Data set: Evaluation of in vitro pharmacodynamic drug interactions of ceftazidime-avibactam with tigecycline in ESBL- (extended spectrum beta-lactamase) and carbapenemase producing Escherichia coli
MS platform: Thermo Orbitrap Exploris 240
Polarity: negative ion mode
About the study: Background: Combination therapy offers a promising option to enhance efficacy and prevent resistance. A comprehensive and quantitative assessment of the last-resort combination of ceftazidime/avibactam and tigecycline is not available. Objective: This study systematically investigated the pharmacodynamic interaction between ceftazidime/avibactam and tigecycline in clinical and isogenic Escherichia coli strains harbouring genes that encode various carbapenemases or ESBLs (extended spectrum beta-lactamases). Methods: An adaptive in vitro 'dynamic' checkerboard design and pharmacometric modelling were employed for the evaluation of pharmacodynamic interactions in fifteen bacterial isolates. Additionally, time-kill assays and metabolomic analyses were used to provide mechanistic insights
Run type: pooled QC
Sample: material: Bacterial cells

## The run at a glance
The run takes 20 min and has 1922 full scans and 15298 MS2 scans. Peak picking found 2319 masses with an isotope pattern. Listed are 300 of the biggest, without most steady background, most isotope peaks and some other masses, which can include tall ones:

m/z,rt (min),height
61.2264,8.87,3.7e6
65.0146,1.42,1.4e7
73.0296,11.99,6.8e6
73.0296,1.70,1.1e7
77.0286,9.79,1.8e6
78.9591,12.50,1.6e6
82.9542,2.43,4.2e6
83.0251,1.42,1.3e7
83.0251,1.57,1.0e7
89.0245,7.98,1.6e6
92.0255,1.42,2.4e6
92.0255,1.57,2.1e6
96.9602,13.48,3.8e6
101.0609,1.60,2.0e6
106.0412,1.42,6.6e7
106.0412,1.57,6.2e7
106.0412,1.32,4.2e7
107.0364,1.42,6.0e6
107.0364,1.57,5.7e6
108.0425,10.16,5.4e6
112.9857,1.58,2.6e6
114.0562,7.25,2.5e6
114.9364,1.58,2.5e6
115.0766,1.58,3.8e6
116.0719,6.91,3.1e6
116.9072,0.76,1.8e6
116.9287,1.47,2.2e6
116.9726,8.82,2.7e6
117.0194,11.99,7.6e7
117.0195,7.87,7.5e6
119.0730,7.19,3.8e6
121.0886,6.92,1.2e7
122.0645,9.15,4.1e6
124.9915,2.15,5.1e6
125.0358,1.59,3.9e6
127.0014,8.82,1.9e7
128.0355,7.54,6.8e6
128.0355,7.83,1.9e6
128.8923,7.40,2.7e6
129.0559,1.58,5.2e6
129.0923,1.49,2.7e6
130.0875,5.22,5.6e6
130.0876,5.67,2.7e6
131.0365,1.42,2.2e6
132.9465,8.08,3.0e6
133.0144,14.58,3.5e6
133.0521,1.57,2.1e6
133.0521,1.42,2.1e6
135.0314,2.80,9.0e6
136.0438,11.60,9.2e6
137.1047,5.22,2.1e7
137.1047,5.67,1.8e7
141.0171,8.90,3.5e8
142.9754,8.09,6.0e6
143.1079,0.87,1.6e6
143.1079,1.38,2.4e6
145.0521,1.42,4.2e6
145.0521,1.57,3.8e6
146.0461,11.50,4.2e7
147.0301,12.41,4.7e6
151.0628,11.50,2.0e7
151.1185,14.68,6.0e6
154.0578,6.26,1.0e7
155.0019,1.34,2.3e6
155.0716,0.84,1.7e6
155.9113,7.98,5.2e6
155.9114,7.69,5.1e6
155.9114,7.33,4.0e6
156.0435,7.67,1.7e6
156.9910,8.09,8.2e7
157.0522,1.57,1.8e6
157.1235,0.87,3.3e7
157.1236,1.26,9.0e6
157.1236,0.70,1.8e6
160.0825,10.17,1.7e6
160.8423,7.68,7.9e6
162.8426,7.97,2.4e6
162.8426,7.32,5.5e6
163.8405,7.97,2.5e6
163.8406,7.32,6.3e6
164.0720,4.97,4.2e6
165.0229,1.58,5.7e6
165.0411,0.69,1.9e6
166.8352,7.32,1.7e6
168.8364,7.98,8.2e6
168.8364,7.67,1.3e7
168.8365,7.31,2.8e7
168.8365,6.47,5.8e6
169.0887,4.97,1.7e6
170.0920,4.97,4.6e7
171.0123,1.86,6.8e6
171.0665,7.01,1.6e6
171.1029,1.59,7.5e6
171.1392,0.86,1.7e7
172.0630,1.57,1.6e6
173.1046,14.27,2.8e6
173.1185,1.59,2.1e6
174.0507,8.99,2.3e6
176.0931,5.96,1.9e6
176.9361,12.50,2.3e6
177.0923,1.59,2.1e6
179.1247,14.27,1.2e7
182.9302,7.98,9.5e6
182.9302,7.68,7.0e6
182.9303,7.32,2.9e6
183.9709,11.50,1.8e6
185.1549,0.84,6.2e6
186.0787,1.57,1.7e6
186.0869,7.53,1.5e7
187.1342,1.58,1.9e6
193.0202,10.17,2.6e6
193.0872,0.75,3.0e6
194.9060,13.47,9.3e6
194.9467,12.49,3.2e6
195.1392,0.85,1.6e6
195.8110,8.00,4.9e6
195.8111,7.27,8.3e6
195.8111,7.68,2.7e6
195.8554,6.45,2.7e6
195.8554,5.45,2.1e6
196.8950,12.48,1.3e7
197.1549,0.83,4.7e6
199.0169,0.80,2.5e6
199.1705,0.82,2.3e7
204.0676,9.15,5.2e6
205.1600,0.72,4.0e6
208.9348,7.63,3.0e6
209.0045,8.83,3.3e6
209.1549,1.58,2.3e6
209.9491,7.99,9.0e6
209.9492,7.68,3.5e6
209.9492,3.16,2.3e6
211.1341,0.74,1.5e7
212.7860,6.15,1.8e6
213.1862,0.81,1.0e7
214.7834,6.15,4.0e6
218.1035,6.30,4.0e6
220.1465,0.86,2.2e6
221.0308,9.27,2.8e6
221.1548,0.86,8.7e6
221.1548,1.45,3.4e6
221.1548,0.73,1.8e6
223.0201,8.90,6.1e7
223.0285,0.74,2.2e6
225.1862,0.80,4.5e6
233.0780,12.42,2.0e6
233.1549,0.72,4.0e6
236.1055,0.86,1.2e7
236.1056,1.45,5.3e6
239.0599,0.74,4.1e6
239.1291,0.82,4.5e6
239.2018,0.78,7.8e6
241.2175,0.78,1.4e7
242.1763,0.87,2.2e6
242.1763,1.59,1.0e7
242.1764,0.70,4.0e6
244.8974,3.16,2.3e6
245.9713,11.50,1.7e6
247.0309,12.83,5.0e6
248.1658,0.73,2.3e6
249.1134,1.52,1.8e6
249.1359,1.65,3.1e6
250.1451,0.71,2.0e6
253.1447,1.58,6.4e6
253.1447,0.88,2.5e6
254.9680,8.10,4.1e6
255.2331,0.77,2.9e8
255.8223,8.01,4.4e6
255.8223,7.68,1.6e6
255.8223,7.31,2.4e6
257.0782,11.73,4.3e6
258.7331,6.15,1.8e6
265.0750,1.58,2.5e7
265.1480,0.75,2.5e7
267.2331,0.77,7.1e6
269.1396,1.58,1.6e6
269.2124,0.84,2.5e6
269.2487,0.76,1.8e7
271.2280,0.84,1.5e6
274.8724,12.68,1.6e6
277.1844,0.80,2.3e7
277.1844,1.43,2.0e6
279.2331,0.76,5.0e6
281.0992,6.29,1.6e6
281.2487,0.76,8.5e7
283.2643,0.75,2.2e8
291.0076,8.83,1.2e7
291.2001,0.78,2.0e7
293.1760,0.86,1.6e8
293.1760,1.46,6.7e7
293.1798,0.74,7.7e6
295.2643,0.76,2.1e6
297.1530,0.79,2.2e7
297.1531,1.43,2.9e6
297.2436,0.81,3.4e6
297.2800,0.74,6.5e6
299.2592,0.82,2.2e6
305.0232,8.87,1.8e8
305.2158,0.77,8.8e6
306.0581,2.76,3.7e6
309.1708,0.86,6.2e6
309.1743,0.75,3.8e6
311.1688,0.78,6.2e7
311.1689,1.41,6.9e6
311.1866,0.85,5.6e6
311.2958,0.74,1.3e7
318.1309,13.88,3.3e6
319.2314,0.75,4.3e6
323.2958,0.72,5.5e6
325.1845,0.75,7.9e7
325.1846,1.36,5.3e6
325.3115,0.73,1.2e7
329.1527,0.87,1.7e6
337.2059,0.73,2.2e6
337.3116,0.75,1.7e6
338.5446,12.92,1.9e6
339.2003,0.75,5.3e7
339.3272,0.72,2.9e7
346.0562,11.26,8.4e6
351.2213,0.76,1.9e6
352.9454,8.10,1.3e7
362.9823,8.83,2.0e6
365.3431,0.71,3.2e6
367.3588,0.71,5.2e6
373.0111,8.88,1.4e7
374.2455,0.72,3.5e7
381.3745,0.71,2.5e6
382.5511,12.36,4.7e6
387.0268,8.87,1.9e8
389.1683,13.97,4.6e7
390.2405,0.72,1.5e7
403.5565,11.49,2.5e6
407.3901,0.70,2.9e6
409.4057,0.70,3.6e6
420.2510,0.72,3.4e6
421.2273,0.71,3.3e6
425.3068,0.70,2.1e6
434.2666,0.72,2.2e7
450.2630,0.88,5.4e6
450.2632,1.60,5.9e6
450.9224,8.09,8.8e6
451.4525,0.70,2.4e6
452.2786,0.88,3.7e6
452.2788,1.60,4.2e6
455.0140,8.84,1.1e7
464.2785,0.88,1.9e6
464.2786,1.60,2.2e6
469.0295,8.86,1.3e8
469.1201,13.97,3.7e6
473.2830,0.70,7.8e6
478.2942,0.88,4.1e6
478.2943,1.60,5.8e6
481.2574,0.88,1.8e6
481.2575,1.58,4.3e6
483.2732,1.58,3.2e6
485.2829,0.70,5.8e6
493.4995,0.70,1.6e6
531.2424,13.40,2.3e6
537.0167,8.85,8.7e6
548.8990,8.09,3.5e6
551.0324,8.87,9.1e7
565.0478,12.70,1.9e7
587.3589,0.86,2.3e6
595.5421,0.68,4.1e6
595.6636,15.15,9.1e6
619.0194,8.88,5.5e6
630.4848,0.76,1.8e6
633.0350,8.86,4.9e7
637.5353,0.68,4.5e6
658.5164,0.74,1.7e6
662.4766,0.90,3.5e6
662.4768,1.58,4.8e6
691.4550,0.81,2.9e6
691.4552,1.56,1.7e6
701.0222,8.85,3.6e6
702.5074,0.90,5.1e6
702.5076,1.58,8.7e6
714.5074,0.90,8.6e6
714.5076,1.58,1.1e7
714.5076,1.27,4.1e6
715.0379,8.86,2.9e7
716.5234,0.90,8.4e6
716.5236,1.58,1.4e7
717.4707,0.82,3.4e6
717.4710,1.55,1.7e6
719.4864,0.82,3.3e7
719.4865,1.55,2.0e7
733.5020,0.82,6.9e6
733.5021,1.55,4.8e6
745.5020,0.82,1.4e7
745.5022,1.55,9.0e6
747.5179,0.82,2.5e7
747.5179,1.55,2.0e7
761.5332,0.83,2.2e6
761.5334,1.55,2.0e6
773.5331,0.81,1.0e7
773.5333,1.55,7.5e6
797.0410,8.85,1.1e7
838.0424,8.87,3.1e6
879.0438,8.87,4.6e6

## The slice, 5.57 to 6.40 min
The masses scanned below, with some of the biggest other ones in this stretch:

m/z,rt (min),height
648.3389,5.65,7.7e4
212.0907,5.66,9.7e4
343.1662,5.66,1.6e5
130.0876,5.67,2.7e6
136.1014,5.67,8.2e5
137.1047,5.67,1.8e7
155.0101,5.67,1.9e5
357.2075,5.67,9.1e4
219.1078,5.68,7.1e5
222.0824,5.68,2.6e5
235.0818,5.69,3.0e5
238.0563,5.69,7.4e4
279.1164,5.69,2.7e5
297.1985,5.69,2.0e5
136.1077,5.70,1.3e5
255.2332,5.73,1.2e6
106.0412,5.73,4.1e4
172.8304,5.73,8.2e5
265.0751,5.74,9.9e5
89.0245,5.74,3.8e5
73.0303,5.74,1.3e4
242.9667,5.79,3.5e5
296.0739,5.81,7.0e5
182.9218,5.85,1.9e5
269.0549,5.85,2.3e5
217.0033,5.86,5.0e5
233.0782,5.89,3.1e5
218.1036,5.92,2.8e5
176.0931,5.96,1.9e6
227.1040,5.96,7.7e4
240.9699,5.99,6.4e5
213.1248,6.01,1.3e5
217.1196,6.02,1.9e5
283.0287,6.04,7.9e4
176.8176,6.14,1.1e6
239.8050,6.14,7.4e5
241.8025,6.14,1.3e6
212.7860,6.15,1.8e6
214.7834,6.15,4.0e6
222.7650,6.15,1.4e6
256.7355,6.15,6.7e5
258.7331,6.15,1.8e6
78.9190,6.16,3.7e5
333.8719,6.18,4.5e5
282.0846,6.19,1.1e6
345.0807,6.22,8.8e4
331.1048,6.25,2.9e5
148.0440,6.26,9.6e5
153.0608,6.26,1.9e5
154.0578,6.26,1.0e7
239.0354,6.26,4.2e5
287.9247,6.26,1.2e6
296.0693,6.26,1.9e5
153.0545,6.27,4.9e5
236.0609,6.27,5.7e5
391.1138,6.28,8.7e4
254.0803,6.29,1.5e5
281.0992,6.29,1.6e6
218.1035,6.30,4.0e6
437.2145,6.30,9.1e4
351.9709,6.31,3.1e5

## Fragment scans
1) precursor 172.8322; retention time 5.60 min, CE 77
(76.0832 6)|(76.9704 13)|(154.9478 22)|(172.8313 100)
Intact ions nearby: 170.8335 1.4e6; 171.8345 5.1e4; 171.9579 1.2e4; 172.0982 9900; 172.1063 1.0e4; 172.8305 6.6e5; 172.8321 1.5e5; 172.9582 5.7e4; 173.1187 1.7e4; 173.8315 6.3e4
Reads as inorganic or metal-containing ion. This scan alone may not settle the call. (p = 0.78)

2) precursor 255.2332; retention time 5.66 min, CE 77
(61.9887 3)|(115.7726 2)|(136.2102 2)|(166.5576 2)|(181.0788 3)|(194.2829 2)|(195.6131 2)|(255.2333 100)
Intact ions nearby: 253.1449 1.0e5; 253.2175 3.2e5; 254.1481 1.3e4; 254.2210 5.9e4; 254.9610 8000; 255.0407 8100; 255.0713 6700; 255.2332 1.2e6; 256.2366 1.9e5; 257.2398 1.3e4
Composition C16H31O2-; not identified further. This scan alone may not settle the call.

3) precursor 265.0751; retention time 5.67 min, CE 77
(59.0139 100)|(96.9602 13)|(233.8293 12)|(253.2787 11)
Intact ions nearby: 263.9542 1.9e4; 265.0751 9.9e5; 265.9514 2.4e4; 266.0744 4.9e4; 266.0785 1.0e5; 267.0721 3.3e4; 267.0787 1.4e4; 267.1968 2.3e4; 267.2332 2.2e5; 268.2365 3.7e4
Ion formula probably C10H17O6S-. (p = 0.78).
Fragment ions:
- 59.0139 C2H3O2-
- 96.9602 HO4S-

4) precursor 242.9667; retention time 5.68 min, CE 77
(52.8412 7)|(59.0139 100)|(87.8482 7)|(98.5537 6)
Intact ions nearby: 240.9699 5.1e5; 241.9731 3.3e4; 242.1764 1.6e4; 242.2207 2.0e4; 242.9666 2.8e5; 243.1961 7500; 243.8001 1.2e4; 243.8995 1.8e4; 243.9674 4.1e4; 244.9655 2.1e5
Ion formula probably C9H8BrO3-. This scan alone may not settle the call. (p = 0.70).
Fragment ions:
- 59.0139 C2H3O2-
Ranked candidates for C9H9BrO3 [M-H]-:
- (3-bromo-4-hydroxyphenyl)methyl acetate, CC(=O)OCc1ccc(O)c(Br)c1: 0.14
- something else: 0.86

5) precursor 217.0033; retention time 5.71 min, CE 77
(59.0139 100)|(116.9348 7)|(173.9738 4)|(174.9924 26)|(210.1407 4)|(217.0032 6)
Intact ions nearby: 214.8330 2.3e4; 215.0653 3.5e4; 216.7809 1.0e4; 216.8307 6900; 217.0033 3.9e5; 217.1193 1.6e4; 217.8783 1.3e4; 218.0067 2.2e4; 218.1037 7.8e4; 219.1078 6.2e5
Neutral losses: C2H2O to 174.9924. No formula scored well. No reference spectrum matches.

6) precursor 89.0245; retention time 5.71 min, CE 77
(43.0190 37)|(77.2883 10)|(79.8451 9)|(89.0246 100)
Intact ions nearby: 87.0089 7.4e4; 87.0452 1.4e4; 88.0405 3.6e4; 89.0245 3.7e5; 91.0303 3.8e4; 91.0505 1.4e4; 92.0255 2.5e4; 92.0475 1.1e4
Composition C3H5O3-; not identified further. This scan alone may not settle the call. (p = 0.98).
Fragment ions:
- 43.0190 C2H3O-
- 89.0246 C3H5O3- (precursor)

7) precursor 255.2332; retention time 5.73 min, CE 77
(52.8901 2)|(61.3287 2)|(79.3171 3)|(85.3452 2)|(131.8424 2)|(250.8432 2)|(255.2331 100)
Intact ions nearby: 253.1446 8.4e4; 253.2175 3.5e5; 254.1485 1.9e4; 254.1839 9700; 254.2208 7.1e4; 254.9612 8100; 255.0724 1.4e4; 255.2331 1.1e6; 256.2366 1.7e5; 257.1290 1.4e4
Ion formula probably C16H31O2-. This scan alone may not settle the call.

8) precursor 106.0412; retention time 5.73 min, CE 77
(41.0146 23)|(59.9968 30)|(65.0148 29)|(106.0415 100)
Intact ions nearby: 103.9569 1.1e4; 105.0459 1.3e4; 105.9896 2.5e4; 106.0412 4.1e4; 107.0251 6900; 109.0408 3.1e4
Ion C5H4N3-, likely [M-H]- of C5H5N3; structure open. (p = 0.94).
Fragment ions:
- 65.0148 C3HN2-
- 106.0415 C5H4N3- (precursor)

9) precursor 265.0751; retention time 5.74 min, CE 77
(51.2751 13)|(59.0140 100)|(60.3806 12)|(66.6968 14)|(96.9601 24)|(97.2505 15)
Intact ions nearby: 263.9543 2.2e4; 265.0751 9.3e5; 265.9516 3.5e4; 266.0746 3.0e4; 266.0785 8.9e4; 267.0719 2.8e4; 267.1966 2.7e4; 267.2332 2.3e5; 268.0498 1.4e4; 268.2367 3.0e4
Ion formula probably C10H17O6S-. This scan alone may not settle the call. (p = 0.87).
Fragment ions:
- 59.0140 C2H3O2-
- 96.9601 HO4S-

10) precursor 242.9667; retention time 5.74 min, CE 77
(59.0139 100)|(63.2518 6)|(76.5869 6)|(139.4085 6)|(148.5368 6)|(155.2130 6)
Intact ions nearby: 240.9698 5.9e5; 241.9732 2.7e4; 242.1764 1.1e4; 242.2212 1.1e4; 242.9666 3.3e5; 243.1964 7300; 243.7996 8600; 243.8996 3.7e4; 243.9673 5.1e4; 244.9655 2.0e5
Ion formula probably C9H8BrO3-. This scan alone may not settle the call. (p = 0.70).
Fragment ions:
- 59.0139 C2H3O2-

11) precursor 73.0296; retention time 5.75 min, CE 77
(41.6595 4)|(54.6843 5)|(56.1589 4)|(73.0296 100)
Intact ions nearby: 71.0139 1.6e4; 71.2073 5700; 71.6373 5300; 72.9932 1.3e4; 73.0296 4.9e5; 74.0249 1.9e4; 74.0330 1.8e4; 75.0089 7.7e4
Ion formula probably C3H5O2-. This scan alone may not settle the call.

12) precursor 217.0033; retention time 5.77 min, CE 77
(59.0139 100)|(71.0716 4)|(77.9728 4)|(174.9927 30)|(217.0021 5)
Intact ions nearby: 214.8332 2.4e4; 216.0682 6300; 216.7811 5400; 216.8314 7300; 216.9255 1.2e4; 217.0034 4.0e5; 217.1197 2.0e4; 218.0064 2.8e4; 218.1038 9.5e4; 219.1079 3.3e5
Ion formula probably C4H9O8S-. Another ion of the same compound would help confirm this. (p = 0.61).
Fragment ions:
- 59.0139 C2H3O2-
- 174.9927 C2H7O7S-
- 217.0021 C4H9O8S- (precursor)

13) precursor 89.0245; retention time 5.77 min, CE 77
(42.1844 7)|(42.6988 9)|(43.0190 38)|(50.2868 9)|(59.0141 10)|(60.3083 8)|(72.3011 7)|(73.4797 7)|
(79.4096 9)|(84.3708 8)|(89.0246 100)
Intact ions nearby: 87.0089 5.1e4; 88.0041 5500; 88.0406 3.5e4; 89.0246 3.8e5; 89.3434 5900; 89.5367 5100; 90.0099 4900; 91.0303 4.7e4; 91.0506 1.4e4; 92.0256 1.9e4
Composition C3H5O3-; not identified further.

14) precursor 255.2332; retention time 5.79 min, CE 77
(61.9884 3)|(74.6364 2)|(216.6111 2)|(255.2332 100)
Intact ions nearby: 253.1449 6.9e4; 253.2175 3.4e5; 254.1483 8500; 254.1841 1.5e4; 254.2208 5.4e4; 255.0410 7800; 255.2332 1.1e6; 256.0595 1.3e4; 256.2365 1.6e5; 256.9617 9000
Composition C16H31O2-; not identified further. This scan alone may not settle the call.

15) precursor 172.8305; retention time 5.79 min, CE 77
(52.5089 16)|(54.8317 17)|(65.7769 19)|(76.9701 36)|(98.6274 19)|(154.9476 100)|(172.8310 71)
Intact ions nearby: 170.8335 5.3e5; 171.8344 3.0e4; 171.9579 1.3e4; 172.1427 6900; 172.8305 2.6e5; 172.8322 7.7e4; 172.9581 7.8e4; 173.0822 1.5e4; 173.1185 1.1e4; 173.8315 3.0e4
Reads as inorganic or metal-containing ion. This scan alone may not settle the call. (p = 0.78)

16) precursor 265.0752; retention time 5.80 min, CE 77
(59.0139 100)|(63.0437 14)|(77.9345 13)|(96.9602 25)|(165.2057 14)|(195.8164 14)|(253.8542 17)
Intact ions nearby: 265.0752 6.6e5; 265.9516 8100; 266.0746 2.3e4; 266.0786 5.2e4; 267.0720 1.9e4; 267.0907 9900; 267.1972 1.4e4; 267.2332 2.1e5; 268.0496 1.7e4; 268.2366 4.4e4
Ion formula probably C10H17O6S-. (p = 0.68).
Fragment ions:
- 59.0139 C2H3O2-
- 96.9602 HO4S-

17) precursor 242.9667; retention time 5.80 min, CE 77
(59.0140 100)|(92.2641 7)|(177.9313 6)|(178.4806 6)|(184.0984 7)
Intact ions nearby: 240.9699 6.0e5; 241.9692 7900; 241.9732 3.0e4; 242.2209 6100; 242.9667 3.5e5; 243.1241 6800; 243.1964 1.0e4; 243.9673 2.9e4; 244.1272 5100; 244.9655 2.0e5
Ion formula probably C9H8BrO3-. This scan alone may not settle the call. (p = 0.70).
Fragment ions:
- 59.0140 C2H3O2-

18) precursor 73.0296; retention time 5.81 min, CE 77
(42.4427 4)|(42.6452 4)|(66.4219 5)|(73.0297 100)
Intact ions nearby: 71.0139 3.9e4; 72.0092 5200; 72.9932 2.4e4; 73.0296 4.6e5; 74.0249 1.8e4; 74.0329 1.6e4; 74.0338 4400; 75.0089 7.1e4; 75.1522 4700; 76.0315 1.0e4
Composition C3H5O2-; not identified further. This scan alone may not settle the call.

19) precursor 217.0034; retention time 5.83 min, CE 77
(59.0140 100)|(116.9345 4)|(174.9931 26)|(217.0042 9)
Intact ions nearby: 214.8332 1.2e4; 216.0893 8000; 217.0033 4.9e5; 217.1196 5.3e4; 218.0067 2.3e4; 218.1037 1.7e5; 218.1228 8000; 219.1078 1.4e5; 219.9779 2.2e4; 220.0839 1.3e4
Ion formula probably C4H9O8S-. Another ion of the same compound would help confirm this. (p = 0.56).
Fragment ions:
- 59.0140 C2H3O2-
- 217.0042 C4H9O8S- (precursor)

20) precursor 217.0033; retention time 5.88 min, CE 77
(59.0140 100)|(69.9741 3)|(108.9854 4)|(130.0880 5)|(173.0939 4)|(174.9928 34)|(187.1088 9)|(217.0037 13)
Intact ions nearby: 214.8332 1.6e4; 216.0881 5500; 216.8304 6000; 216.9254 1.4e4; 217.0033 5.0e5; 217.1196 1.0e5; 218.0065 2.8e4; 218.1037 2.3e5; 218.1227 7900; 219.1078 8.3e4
Ion formula probably C4H9O8S-. Another ion of the same compound would help confirm this. (p = 0.61).
Fragment ions:
- 59.0140 C2H3O2-
- 174.9928 C2H7O7S-
- 217.0037 C4H9O8S- (precursor)

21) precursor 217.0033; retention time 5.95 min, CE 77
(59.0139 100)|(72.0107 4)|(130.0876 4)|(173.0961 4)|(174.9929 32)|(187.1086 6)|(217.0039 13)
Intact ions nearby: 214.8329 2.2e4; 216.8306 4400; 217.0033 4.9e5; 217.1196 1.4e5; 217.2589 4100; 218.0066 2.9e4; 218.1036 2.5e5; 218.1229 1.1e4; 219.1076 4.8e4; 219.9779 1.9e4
Ion formula probably C4H9O8S-. Another ion of the same compound would help confirm this. (p = 0.70).
Fragment ions:
- 59.0139 C2H3O2-
- 174.9929 C2H7O7S-
- 217.0039 C4H9O8S- (precursor)

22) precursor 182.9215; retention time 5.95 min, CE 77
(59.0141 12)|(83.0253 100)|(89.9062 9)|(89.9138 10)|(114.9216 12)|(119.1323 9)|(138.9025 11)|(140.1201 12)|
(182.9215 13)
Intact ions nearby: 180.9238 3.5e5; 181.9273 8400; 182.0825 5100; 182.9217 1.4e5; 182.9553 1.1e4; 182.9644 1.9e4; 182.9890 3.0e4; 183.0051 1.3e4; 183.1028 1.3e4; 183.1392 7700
No formula scored well. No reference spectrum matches.

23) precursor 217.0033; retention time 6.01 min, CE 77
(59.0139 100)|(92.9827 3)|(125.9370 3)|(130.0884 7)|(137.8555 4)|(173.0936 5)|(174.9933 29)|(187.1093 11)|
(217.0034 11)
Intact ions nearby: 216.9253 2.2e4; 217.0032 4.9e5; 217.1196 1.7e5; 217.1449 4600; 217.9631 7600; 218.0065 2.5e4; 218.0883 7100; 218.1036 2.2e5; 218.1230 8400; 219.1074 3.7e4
Neutral losses: C2H2O to 174.9933. Tentative formulas, best first: C4H11O6P2- 0.37. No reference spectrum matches.

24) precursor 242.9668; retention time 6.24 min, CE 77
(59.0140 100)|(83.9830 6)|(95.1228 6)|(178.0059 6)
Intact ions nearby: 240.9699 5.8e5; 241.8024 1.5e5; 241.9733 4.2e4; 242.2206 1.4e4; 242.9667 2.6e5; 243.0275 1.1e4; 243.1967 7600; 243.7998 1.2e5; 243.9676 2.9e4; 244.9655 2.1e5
Ion C9H8BrO3-, likely [M-H]- of C9H9BrO3; structure open. This scan alone may not settle the call. (p = 0.82).
Fragment ions:
- 59.0140 C2H3O2-
Ranked candidates for C9H9BrO3 [M-H]-:
- (3-bromo-4-hydroxyphenyl)methyl acetate, CC(=O)OCc1ccc(O)c(Br)c1: 0.11
- (3-bromo-2-hydroxyphenyl)methyl acetate, CC(=O)OCc1cccc(Br)c1O: 0.03
- something else: 0.86

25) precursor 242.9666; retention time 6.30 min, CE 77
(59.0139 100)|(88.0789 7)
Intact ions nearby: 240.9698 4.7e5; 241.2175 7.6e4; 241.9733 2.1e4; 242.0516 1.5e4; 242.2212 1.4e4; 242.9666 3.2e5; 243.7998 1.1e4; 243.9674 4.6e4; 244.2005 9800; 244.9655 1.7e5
Ion C9H8BrO3-, likely [M-H]- of C9H9BrO3; structure open. This scan alone may not settle the call. (p = 0.82).
Fragment ions:
- 59.0139 C2H3O2-
Ranked candidates for C9H9BrO3 [M-H]-:
- (3-bromo-4-hydroxyphenyl)methyl acetate, CC(=O)OCc1ccc(O)c(Br)c1: 0.11
- (3-bromo-2-hydroxyphenyl)methyl acetate, CC(=O)OCc1cccc(Br)c1O: 0.03
- something else: 0.86

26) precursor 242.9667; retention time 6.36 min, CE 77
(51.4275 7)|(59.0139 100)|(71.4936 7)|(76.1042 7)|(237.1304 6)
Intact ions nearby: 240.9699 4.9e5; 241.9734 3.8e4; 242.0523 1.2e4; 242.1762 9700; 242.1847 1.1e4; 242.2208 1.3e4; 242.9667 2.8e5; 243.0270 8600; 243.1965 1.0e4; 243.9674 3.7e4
Ion C9H8BrO3-, likely [M-H]- of C9H9BrO3; structure open. This scan alone may not settle the call. (p = 0.82).
Fragment ions:
- 59.0139 C2H3O2-
Ranked candidates for C9H9BrO3 [M-H]-:
- (3-bromo-4-hydroxyphenyl)methyl acetate, CC(=O)OCc1ccc(O)c(Br)c1: 0.11
- (3-bromo-2-hydroxyphenyl)methyl acetate, CC(=O)OCc1cccc(Br)c1O: 0.03
- something else: 0.86

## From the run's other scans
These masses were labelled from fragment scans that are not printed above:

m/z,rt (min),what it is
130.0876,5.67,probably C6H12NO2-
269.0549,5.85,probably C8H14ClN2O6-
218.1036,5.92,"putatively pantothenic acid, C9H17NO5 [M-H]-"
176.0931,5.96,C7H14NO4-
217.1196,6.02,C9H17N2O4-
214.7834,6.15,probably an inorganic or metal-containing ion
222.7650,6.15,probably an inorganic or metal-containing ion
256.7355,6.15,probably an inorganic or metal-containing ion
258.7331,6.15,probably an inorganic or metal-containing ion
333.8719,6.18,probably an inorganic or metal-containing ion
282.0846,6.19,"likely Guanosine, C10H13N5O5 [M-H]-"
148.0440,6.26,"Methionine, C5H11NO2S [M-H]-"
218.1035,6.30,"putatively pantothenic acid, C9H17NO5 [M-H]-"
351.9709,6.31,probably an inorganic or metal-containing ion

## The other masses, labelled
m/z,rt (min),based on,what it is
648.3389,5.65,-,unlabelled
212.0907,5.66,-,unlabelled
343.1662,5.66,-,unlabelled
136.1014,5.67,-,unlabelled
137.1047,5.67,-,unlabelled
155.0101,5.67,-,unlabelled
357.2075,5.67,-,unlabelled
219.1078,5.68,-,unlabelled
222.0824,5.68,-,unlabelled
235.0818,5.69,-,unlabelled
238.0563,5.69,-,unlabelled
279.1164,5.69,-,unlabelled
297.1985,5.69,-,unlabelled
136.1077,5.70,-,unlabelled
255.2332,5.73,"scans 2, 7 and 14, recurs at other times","probably C16H31O2- (perhaps background, or a peak's tail)"
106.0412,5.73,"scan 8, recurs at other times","probably C5H5N3 [M-H]- (perhaps background, or a peak's tail)"
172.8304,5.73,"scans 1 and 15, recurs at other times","probably an inorganic or metal-containing ion (perhaps background, or a peak's tail)"
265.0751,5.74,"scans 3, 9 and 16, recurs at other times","tentatively C10H17O6S- (perhaps background, or a peak's tail)"
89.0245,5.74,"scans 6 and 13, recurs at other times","probably C3H5O3- (perhaps background, or a peak's tail)"
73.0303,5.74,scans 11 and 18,tentatively C3H5O2-
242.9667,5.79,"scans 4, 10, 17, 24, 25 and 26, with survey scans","probably an isotope peak of 240.9699, and not the ion that its scan alone suggests"
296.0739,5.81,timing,probably [M+NO3]- of the molecule that gives 269.0549 (C8H14N2O6)
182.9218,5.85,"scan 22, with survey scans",probably an isotope peak of 180.9238
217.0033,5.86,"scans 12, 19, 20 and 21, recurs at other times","tentatively C4H9O8S- (perhaps background, or a peak's tail)"
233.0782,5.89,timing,probably [M-H]- of the molecule that gives 269.0549 (C8H14N2O6)
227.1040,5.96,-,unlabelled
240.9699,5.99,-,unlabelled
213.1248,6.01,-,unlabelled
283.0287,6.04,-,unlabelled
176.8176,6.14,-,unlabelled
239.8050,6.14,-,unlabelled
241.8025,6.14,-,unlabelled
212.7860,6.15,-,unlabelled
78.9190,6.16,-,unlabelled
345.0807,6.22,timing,probably [M+NO3]- of the molecule that gives 282.0846 (likely Guanosine)
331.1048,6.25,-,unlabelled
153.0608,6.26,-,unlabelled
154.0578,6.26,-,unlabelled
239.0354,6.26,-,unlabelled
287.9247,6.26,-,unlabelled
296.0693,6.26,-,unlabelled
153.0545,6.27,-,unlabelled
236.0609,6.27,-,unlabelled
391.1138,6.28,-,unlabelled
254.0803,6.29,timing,probably [M+Cl]- of the molecule that gives 218.1035 (putatively pantothenic acid)
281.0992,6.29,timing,probably [M+NO3]- of the molecule that gives 218.1035 (putatively pantothenic acid)
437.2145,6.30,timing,probably [2M-H]- of the molecule that gives 218.1035 (putatively pantothenic acid)

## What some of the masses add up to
- At 5.85 min, 3 masses probably come from one molecule, C8H14N2O6: 269.0549 [M+Cl]-, 233.0782 [M-H]- and 296.0739 [M+NO3]-.
- At 6.19 min, 2 masses probably come from one molecule, likely Guanosine (C10H13N5O5): 282.0846 [M-H]- and 345.0807 [M+NO3]-.
- At 6.30 min, 4 masses probably come from one molecule, putatively pantothenic acid (C9H17NO5): 218.1035 [M-H]-, 254.0803 [M+Cl]-, 281.0992 [M+NO3]- and 437.2145 [2M-H]-.